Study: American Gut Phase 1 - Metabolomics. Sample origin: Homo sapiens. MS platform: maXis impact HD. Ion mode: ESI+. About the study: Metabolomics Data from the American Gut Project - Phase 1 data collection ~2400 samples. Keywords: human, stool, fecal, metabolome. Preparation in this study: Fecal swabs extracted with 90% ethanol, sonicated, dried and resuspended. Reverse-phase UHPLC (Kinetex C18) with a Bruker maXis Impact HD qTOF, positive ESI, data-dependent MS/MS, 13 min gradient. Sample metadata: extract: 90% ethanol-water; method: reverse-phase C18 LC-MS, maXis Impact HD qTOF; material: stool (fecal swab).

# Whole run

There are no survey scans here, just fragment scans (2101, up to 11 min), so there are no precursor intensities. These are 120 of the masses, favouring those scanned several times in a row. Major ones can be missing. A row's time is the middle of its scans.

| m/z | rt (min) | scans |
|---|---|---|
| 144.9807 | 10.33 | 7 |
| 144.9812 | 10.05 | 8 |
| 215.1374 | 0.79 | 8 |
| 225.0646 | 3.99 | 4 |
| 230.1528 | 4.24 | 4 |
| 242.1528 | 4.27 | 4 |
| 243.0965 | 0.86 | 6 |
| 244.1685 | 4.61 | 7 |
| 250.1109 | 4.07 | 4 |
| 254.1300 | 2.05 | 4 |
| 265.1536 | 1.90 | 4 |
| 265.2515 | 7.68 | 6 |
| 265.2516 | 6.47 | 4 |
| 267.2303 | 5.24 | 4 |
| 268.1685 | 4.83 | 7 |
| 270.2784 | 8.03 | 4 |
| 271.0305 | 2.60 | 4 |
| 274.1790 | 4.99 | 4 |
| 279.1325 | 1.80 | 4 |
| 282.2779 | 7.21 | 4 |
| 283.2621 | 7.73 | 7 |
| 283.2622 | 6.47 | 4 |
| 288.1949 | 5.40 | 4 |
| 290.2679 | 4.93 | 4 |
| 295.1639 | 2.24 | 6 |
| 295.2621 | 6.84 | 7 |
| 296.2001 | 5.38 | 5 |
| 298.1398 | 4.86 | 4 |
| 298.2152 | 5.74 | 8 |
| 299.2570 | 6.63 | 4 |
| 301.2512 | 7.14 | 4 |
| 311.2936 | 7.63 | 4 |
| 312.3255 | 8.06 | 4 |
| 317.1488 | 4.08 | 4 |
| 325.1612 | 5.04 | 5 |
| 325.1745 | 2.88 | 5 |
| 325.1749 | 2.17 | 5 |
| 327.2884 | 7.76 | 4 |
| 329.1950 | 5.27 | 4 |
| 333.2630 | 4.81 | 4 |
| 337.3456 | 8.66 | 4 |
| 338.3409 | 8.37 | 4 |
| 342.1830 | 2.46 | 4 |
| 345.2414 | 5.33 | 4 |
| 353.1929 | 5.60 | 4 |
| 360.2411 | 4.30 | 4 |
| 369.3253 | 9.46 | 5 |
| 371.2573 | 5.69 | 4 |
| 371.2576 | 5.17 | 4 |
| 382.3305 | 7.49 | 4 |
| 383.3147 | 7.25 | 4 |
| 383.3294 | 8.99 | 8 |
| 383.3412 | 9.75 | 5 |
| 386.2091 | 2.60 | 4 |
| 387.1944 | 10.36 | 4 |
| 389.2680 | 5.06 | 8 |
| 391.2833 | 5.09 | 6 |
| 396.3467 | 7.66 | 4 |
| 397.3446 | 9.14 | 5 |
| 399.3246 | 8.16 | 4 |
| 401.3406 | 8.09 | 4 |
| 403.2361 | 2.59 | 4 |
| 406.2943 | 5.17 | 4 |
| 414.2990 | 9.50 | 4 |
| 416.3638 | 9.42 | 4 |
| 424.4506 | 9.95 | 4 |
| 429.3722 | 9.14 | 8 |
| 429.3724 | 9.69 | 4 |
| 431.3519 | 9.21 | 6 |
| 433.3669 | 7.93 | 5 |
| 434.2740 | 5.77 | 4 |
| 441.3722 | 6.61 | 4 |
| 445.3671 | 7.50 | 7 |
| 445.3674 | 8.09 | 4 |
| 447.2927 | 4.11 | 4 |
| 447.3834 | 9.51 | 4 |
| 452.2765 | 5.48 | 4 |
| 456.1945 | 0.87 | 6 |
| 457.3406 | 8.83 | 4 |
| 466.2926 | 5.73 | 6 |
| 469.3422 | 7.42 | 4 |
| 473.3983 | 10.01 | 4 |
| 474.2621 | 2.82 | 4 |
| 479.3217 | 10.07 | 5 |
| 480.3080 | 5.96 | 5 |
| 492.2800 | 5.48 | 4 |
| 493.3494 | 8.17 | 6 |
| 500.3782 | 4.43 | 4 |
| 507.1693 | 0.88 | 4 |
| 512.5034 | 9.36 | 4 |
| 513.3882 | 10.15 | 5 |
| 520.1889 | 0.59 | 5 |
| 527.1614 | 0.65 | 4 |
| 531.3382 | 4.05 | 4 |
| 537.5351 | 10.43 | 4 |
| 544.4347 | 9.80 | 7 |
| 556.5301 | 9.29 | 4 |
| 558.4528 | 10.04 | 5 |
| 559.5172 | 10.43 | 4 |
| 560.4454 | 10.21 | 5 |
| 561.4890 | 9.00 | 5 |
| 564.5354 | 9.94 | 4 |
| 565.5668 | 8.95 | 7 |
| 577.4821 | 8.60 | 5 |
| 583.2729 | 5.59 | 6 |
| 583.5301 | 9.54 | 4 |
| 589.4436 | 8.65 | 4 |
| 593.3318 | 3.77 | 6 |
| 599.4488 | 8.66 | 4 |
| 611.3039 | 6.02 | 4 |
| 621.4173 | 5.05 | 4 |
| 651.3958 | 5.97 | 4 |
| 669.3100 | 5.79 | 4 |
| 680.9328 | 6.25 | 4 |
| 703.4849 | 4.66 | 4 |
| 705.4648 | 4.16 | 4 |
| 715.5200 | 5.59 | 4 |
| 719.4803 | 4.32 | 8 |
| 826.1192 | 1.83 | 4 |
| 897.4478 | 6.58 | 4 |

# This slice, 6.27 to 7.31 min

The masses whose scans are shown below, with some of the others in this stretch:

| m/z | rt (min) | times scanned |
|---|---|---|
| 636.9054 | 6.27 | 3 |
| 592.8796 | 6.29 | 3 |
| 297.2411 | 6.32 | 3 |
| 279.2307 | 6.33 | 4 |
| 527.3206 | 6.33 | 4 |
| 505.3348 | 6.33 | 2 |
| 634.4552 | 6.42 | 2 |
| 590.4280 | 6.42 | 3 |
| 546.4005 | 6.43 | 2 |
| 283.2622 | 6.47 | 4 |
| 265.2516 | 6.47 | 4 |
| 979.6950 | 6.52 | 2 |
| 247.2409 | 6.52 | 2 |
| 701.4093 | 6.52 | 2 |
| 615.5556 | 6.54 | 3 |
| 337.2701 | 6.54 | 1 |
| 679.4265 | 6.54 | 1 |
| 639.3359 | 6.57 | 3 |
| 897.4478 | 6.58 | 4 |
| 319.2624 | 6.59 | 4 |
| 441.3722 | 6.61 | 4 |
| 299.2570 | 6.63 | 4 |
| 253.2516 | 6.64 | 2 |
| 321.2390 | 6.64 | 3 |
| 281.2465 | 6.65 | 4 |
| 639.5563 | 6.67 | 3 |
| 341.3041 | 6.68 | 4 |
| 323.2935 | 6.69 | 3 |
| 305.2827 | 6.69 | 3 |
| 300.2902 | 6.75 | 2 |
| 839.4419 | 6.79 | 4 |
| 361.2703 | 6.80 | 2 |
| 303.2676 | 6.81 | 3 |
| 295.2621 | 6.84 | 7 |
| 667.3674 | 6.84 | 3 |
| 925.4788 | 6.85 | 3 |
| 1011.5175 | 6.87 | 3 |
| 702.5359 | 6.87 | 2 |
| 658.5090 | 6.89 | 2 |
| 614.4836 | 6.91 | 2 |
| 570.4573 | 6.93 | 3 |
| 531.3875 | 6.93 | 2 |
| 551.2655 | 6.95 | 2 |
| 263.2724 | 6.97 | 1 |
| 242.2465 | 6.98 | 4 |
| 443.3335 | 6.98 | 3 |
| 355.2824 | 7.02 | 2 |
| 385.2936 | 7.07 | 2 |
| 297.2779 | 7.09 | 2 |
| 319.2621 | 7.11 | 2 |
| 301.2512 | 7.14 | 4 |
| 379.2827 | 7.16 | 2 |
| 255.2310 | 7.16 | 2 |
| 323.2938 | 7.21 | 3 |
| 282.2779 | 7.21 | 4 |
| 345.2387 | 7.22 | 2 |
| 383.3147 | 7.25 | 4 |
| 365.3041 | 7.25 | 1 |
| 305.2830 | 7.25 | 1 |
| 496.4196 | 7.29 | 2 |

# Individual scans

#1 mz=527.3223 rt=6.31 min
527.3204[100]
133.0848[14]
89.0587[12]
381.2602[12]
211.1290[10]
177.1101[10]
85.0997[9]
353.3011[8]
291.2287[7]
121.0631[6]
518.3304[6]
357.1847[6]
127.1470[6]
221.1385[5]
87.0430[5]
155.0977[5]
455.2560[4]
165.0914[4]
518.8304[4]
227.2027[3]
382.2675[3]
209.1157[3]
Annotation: Fragments with one fitting formula: 133.0848 C6H13O3+, 127.1470 C9H19+, 89.0587 C4H9O2+, 87.0430 C4H7O2+. Often a marker: 133.0848 (polyethylene glycol unit), 89.0587 (polyethylene glycol unit); isomers are possible. No formula scored well. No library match.

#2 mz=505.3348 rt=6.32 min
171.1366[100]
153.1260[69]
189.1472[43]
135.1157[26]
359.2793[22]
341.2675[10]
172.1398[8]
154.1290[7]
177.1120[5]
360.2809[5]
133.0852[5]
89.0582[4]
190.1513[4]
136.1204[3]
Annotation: [M+H]+ of C26H48O9; probably Rha-C10-C10, CCCCCCCC(CC(=O)O)OC(=O)CC(CCCCCCC)OC1OC(C)C(O)C(O)C1O or a near isomer. Class: Fatty Acyls.
Peak assignments: 133.0852: C6H13O3+ | 135.1157: C10H15+ | 153.1260: C10H17O+ | 171.1366: C10H19O2+ | 189.1472: C10H21O3+

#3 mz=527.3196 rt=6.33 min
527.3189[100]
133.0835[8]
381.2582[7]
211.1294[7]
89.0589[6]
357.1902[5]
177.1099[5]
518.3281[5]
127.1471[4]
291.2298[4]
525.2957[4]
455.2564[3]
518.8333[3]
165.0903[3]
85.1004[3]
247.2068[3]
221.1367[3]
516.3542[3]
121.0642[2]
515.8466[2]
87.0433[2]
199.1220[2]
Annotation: Fragments with one fitting formula: 165.0903 C10H13O2+, 127.1471 C9H19+, 121.0642 C8H9O+, 89.0589 C4H9O2+, 87.0433 C4H7O2+, 85.1004 C6H13+. Often a marker: 89.0589 (polyethylene glycol unit); isomers are possible. No formula scored well. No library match.

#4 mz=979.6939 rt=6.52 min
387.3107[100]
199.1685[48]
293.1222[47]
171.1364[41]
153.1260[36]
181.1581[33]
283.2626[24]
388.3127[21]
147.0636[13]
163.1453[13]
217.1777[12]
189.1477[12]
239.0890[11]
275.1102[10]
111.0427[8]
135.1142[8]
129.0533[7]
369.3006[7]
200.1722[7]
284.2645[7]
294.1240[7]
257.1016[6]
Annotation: Fragments with one fitting formula: 171.1364 C10H19O2+, 153.1260 C10H17O+, 129.0533 C6H9O3+. No formula scored well. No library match.

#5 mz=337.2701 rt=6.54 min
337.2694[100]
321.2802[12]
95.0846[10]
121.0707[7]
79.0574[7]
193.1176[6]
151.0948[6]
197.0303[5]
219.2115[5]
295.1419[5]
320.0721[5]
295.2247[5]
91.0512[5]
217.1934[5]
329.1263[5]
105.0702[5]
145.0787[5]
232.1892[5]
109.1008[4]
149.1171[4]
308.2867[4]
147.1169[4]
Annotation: Composition C19H38NaO3+; not identified further. Another ion of the same compound would help confirm this.

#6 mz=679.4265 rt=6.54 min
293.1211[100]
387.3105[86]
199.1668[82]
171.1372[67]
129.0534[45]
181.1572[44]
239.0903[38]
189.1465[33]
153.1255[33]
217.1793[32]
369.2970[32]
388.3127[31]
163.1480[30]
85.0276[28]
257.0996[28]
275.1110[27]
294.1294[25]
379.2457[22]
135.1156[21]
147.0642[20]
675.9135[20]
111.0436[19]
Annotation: Tentatively CCCCCCCCCC(CC(=O)OC(CCCCCCC)CC(=O)O)OC1OC(C)C(O)C(O)C1OC1OC(C)C(O)C(O)C1O or a related isomer (C34H62O13, [M+H]+). Class: Fatty Acyls.
Peak assignments: 85.0276: C4H5O2+ | 111.0436: C6H7O2+ | 129.0534: C6H9O3+ | 135.1156: C10H15+ | 147.0642: C6H11O4+ | 153.1255: C10H17O+ | 171.1372: C10H19O2+ | 181.1572: C12H21O+ | 189.1465: C10H21O3+ | 199.1668: C12H23O2+ | 239.0903: C12H15O5+ | 257.0996: C12H17O6+ | 275.1110: C12H19O7+ | 293.1211: C12H21O8+ | 369.2970: C22H41O4+
Structure candidates for C34H62O13 [M+H]+, most likely first: CCCCCCCCCC(CC(=O)OC(CCCCCCC)CC(=O)O)OC1OC(C)C(O)C(O)C1OC1OC(C)C(O)C(O)C1O (0.18) | CCCCCCCCCC(CC(=O)O)OC(=O)CC(CCCCCCC)OC1OC(C)C(O)C(O)C1OC1OC(C)C(O)C(O)C1O (0.14) | not listed (0.68)

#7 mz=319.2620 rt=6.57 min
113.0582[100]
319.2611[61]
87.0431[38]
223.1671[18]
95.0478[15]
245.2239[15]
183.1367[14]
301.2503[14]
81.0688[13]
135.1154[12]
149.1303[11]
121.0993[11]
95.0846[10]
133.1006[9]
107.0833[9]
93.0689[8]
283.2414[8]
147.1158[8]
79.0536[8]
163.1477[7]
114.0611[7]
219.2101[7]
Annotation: Composition C21H35O2+; not identified further.
Peak assignments: 79.0536: C6H7+ | 81.0688: C6H9+ | 87.0431: C4H7O2+ | 93.0689: C7H9+ | 95.0478: C6H7O+ | 95.0846: C7H11+ | 113.0582: C6H9O2+ | 121.0993: C9H13+ | 133.1006: C10H13+ | 135.1154: C10H15+ | 147.1158: C11H15+ | 149.1303: C11H17+ | 163.1477: C12H19+ | 183.1367: C11H19O2+ | 223.1671: C14H23O2+ loss of C7H12 | 245.2239: C18H29+ loss of C3H6O2 | 301.2503: C21H33O+ loss of H2O | 319.2611: precursor

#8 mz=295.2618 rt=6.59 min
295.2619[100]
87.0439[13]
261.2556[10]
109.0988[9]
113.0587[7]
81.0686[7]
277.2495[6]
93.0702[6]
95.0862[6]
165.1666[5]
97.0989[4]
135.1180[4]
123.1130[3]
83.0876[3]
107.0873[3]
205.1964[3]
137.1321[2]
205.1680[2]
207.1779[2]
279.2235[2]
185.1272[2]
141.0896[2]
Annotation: Composition C19H35O2+; not identified further.

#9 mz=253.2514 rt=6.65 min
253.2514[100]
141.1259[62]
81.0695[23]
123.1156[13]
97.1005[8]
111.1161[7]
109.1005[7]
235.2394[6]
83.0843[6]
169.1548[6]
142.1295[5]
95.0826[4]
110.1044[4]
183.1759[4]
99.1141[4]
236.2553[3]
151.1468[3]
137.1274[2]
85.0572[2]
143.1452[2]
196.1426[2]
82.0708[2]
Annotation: Composition C17H33O+; not identified further.
Peak assignments: 81.0695: C6H9+ | 83.0843: C6H11+ | 97.1005: C7H13+ | 109.1005: C8H13+ | 111.1161: C8H15+ | 123.1156: C9H15+ | 141.1259: C9H17O+ | 151.1468: C11H19+ | 235.2394: C17H31+ loss of H2O | 253.2514: precursor

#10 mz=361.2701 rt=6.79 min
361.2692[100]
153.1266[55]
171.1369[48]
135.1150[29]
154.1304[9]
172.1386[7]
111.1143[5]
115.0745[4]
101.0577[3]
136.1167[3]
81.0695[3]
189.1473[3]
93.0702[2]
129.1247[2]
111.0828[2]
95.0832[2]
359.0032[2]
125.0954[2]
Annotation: Composition C21H38NaO3+; not identified further. Another ion of the same compound would help confirm this.
Peak assignments: 81.0695: C6H9+ | 115.0745: C6H11O2+ | 135.1150: C10H15+ | 153.1266: C10H17O+ | 171.1369: C10H19O2+ | 189.1473: C10H21O3+ | 361.2692: precursor

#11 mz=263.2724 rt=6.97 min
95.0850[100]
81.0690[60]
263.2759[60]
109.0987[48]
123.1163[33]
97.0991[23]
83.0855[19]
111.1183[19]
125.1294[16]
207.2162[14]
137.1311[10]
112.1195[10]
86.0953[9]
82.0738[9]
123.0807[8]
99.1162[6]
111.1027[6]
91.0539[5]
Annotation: Fragments with one fitting formula: 137.1311 C10H17+, 123.1163 C9H15+, 99.1162 C7H15+, 95.0850 C7H11+, 83.0855 C6H11+, 81.0690 C6H9+. No formula scored well. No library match.

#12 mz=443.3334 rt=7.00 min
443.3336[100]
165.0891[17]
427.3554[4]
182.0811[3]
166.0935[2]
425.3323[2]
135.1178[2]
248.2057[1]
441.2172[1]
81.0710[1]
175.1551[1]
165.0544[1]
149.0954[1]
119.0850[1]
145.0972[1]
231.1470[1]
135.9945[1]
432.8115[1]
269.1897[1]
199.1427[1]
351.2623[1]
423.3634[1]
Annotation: Fragments with one fitting formula: 149.0954 C10H13O+, 119.0850 C9H11+. No formula scored well. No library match.

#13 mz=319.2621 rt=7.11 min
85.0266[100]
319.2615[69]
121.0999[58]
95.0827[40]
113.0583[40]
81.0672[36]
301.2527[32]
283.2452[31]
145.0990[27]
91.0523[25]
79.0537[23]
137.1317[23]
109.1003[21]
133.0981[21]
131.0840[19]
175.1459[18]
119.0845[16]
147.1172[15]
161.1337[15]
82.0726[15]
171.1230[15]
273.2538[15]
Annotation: Composition C21H35O2+; not identified further. A better scan would help confirm this.

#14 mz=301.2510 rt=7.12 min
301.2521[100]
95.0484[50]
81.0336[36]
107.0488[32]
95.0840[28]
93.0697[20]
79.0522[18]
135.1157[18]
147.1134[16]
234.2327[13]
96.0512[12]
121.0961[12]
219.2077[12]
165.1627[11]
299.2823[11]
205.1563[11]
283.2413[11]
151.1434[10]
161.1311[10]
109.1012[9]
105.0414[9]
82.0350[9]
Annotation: Fragments with one fitting formula: 165.1627 C12H21+, 161.1311 C12H17+, 135.1157 C10H15+, 107.0488 C7H7O+, 95.0484 C6H7O+, 93.0697 C7H9+. No formula scored well. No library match.

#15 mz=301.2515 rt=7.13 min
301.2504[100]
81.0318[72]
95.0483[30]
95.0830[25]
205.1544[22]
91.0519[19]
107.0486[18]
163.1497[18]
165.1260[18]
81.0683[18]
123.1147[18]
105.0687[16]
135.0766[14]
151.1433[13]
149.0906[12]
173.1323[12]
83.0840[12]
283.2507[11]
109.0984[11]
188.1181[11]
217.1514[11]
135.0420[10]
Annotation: Best ion formula, uncertain: C21H33O+.

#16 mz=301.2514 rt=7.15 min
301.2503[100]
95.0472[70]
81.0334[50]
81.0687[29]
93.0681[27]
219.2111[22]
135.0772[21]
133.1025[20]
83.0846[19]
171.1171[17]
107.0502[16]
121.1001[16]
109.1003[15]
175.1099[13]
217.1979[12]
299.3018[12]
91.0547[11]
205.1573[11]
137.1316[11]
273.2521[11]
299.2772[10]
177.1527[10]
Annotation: Best ion formula, uncertain: C21H33O+.

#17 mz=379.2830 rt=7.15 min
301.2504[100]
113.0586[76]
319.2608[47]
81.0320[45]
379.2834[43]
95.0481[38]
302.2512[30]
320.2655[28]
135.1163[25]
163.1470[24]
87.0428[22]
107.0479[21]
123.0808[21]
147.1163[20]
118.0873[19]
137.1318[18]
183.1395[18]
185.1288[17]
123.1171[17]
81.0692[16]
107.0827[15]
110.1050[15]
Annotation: Ion C23H39O4+, likely [M+H]+ of C23H38O4; structure open.
Peak assignments: 81.0320: C5H5O+ | 81.0692: C6H9+ | 87.0428: C4H7O2+ | 95.0481: C6H7O+ | 107.0479: C7H7O+ | 113.0586: C6H9O2+ | 135.1163: C10H15+ | 137.1318: C10H17+ | 147.1163: C11H15+ | 163.1470: C12H19+ | 301.2504: C21H33O+ loss of C2H6O3 | 319.2608: C21H35O2+ loss of C2H4O2
Structure candidates for C23H38O4 [M+H]+, most likely first: Persenone A, CCCCCC=CCC=CCCCCCC=CC(=O)CC(O)COC(C)=O (0.51) | not listed (0.49)

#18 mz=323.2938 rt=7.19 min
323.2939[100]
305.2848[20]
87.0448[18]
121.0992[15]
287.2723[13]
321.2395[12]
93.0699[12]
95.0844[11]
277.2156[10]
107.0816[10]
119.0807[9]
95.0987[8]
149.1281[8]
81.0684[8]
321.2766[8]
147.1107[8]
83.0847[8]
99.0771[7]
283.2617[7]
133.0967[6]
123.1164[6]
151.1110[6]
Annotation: Mass differences fit 2 H2O to 287.2723. Fragments with one fitting formula: 151.1110 C10H15O+, 123.1164 C9H15+, 119.0807 C4H11N2O2+, 95.0844 C7H11+, 83.0847 C6H11+. No formula scored well. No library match.

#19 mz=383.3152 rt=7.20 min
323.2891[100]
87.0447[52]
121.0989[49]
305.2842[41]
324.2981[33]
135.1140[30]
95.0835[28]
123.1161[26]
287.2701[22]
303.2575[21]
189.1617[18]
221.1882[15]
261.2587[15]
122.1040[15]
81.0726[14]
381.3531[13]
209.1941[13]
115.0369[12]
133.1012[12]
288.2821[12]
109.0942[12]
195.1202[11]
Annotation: Best ion formula, uncertain: C23H43O4+. Another ion of the same compound would help confirm this. Much of the strong signal is not assigned to this ion.

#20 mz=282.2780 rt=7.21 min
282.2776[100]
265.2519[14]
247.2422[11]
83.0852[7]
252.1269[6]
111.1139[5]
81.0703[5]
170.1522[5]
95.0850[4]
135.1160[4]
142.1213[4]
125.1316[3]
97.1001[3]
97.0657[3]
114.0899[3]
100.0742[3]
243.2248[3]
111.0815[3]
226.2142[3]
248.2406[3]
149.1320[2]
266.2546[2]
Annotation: Composition C18H36NO+; not identified further.

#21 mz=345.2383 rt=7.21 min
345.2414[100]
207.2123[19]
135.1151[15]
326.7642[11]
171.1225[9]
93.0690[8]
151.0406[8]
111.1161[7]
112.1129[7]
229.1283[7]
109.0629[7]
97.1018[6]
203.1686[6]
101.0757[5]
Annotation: Fragments with one fitting formula: 171.1225 C7H15N4O+, 135.1151 C10H15+, 111.1161 C8H15+, 93.0690 C7H9+. No formula scored well. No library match.

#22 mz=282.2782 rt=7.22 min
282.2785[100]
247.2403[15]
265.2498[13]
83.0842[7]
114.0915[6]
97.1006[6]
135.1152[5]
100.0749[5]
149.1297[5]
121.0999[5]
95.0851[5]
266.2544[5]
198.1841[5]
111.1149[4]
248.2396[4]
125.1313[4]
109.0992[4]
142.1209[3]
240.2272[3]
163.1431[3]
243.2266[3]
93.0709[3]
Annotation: Mass differences fit NH3 to 265.2498, H2O + NH3 to 247.2403. Ranked ion formulas (unconfirmed): C18H36NO+ 0.71. If right, neutral C18H35NO, [M+H]+. Assuming C18H36NO+: fragments: 265.2498 C18H33O+, 247.2403 C18H31+, 198.1841 C12H24NO+, 142.1209 C8H16NO+, 135.1152 C10H15+, 125.1313 C9H17+, 121.0999 C9H13+, 111.1149 C8H15+, 100.0749 C5H10NO+, 97.1006 C7H13+, 95.0851 C7H11+, 83.0842 C6H11+. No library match.

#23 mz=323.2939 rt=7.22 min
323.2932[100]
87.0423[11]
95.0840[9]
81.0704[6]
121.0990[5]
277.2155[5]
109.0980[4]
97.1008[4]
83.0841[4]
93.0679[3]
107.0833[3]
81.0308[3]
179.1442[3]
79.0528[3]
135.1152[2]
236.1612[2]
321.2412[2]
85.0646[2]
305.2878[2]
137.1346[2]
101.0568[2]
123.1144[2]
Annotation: Best ion formula, uncertain: C21H39O2+.

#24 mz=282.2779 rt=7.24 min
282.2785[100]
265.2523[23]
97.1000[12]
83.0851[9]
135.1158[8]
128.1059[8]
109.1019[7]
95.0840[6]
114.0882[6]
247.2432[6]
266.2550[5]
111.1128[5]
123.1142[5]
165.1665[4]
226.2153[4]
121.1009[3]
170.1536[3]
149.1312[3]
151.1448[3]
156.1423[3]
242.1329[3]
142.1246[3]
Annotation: Mass differences fit C4H8 to 226.2153. Fragments with one fitting formula: 128.1059 C7H14NO+, 97.1000 C7H13+, 83.0851 C6H11+. No formula scored well. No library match.

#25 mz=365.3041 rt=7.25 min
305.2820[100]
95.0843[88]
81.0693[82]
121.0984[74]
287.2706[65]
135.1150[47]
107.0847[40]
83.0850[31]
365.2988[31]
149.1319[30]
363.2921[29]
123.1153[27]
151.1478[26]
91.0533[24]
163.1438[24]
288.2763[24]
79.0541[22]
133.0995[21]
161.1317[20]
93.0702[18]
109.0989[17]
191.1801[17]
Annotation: Composition C23H41O3+; not identified further.
Peak assignments: 79.0541: C6H7+ | 81.0693: C6H9+ | 83.0850: C6H11+ | 91.0533: C7H7+ | 95.0843: C7H11+ | 107.0847: C8H11+ | 123.1153: C9H15+ | 133.0995: C10H13+ | 135.1150: C10H15+ | 149.1319: C11H17+ | 151.1478: C11H19+ | 161.1317: C12H17+ | 287.2706: C21H35+ loss of C2H6O3 | 305.2820: C21H37O+ loss of C2H4O2 | 365.2988: precursor

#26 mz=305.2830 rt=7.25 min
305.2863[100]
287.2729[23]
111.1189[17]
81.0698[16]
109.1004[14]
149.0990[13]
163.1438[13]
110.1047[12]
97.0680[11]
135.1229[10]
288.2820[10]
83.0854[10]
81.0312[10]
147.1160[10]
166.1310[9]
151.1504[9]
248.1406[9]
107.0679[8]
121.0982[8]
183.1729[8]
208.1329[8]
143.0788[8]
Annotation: Fragments with one fitting formula: 147.1160 C11H15+, 109.1004 C8H13+, 83.0854 C6H11+, 81.0698 C6H9+. No formula scored well. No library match.

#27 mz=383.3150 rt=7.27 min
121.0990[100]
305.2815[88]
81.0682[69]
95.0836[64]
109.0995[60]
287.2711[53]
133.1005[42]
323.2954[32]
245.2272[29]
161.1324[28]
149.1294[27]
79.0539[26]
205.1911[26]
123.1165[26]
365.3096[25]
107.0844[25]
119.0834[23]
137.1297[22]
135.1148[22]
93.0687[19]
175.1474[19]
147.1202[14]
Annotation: Composition C23H43O4+; not identified further. Another ion of the same compound would help confirm this.
Peak assignments: 79.0539: C6H7+ | 81.0682: C6H9+ | 93.0687: C7H9+ | 107.0844: C8H11+ | 109.0995: C8H13+ | 123.1165: C9H15+ | 133.1005: C10H13+ | 135.1148: C10H15+ | 175.1474: C13H19+ | 287.2711: C21H35+ | 305.2815: C21H37O+ loss of C2H6O3

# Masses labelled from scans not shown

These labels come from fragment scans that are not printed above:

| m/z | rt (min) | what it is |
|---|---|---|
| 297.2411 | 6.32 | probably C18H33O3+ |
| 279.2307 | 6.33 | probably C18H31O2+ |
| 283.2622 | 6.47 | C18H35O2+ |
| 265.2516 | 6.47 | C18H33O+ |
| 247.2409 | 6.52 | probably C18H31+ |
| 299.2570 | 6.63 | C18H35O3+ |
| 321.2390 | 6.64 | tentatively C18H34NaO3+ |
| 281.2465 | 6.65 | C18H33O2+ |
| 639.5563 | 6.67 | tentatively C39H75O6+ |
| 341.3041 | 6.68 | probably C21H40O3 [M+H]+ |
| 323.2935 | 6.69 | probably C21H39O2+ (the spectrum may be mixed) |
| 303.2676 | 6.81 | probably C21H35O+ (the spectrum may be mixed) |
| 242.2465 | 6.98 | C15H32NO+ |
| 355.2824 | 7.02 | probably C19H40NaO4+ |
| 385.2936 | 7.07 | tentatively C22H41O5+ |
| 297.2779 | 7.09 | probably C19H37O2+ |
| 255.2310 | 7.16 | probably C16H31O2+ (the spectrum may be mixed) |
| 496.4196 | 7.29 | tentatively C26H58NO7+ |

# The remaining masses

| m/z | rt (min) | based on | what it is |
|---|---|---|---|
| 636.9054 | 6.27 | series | probably a PEG-type polymer or detergent, one of a series with steps of C2H4O |
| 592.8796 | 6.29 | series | probably a PEG-type polymer or detergent, one of a series with steps of C2H4O |
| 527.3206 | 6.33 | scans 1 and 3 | unlabelled |
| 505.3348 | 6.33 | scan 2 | likely Rha-C10-C10 or an isomer, C26H48O9 [M+H]+ |
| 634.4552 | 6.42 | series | probably a PEG-type polymer or detergent, one of a series with steps of C2H4O |
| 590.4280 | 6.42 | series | probably a PEG-type polymer or detergent, one of a series with steps of C2H4O |
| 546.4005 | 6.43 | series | probably a PEG-type polymer or detergent, one of a series with steps of C2H4O |
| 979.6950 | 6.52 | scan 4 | unlabelled |
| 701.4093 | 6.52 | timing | probably [M+Na]+ of the molecule that gives 679.4265 (C34H62O13) |
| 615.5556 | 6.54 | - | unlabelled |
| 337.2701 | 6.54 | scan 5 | probably C19H38NaO3+ |
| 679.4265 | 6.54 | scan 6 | tentatively CCCCCCCCCC(CC(=O)OC(CCCCCCC)CC(=O)O)OC1OC(C)C(O)C(O)C1OC1OC(C)C(O)C(O)C1O or an isomer, C34H62O13 [M+H]+ |
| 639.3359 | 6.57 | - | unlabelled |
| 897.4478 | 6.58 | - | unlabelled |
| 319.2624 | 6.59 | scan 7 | C21H35O2+ |
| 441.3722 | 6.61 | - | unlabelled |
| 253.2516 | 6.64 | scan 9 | C17H33O+ |
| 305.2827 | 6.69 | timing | probably [M+H-2H2O]+ of the molecule that gives 341.3041 (C21H40O3) |
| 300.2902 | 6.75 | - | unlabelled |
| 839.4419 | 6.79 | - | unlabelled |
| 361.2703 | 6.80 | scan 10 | probably C21H38NaO3+ |
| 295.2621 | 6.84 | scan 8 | probably C19H35O2+ |
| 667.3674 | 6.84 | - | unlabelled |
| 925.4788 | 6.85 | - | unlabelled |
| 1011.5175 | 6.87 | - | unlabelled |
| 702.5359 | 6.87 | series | probably a PEG-type polymer or detergent, one of a series with steps of C2H4O |
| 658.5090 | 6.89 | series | probably a PEG-type polymer or detergent, one of a series with steps of C2H4O |
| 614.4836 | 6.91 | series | probably a PEG-type polymer or detergent, one of a series with steps of C2H4O |
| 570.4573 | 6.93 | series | probably a PEG-type polymer or detergent, one of a series with steps of C2H4O |
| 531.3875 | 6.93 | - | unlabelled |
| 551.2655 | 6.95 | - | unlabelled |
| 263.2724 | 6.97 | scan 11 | unlabelled |
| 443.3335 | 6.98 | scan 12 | unlabelled |
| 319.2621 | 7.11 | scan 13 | probably C21H35O2+ |
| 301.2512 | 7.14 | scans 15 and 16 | tentatively C21H33O+ |
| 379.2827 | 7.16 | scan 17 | probably C23H38O4 [M+H]+ |
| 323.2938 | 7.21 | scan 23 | tentatively C21H39O2+ |
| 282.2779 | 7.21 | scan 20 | probably C18H36NO+ |
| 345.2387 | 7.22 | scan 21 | unlabelled |
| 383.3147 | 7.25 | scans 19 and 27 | tentatively C23H43O4+ (the spectrum may be mixed) |
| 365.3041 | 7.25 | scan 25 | C23H41O3+ |
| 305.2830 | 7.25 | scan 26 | unlabelled |

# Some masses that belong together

- At 6.54 min, 2 masses probably come from one molecule, tentatively CCCCCCCCCC(CC(=O)OC(CCCCCCC)CC(=O)O)OC1OC(C)C(O)C(O)C1OC1OC(C)C(O)C(O)C1O or an isomer (C34H62O13): 679.4265 [M+H]+ and 701.4093 [M+Na]+.
- At 6.68 min, 2 masses probably come from one molecule, C21H40O3: 341.3041 [M+H]+ and 305.2827 [M+H-2H2O]+.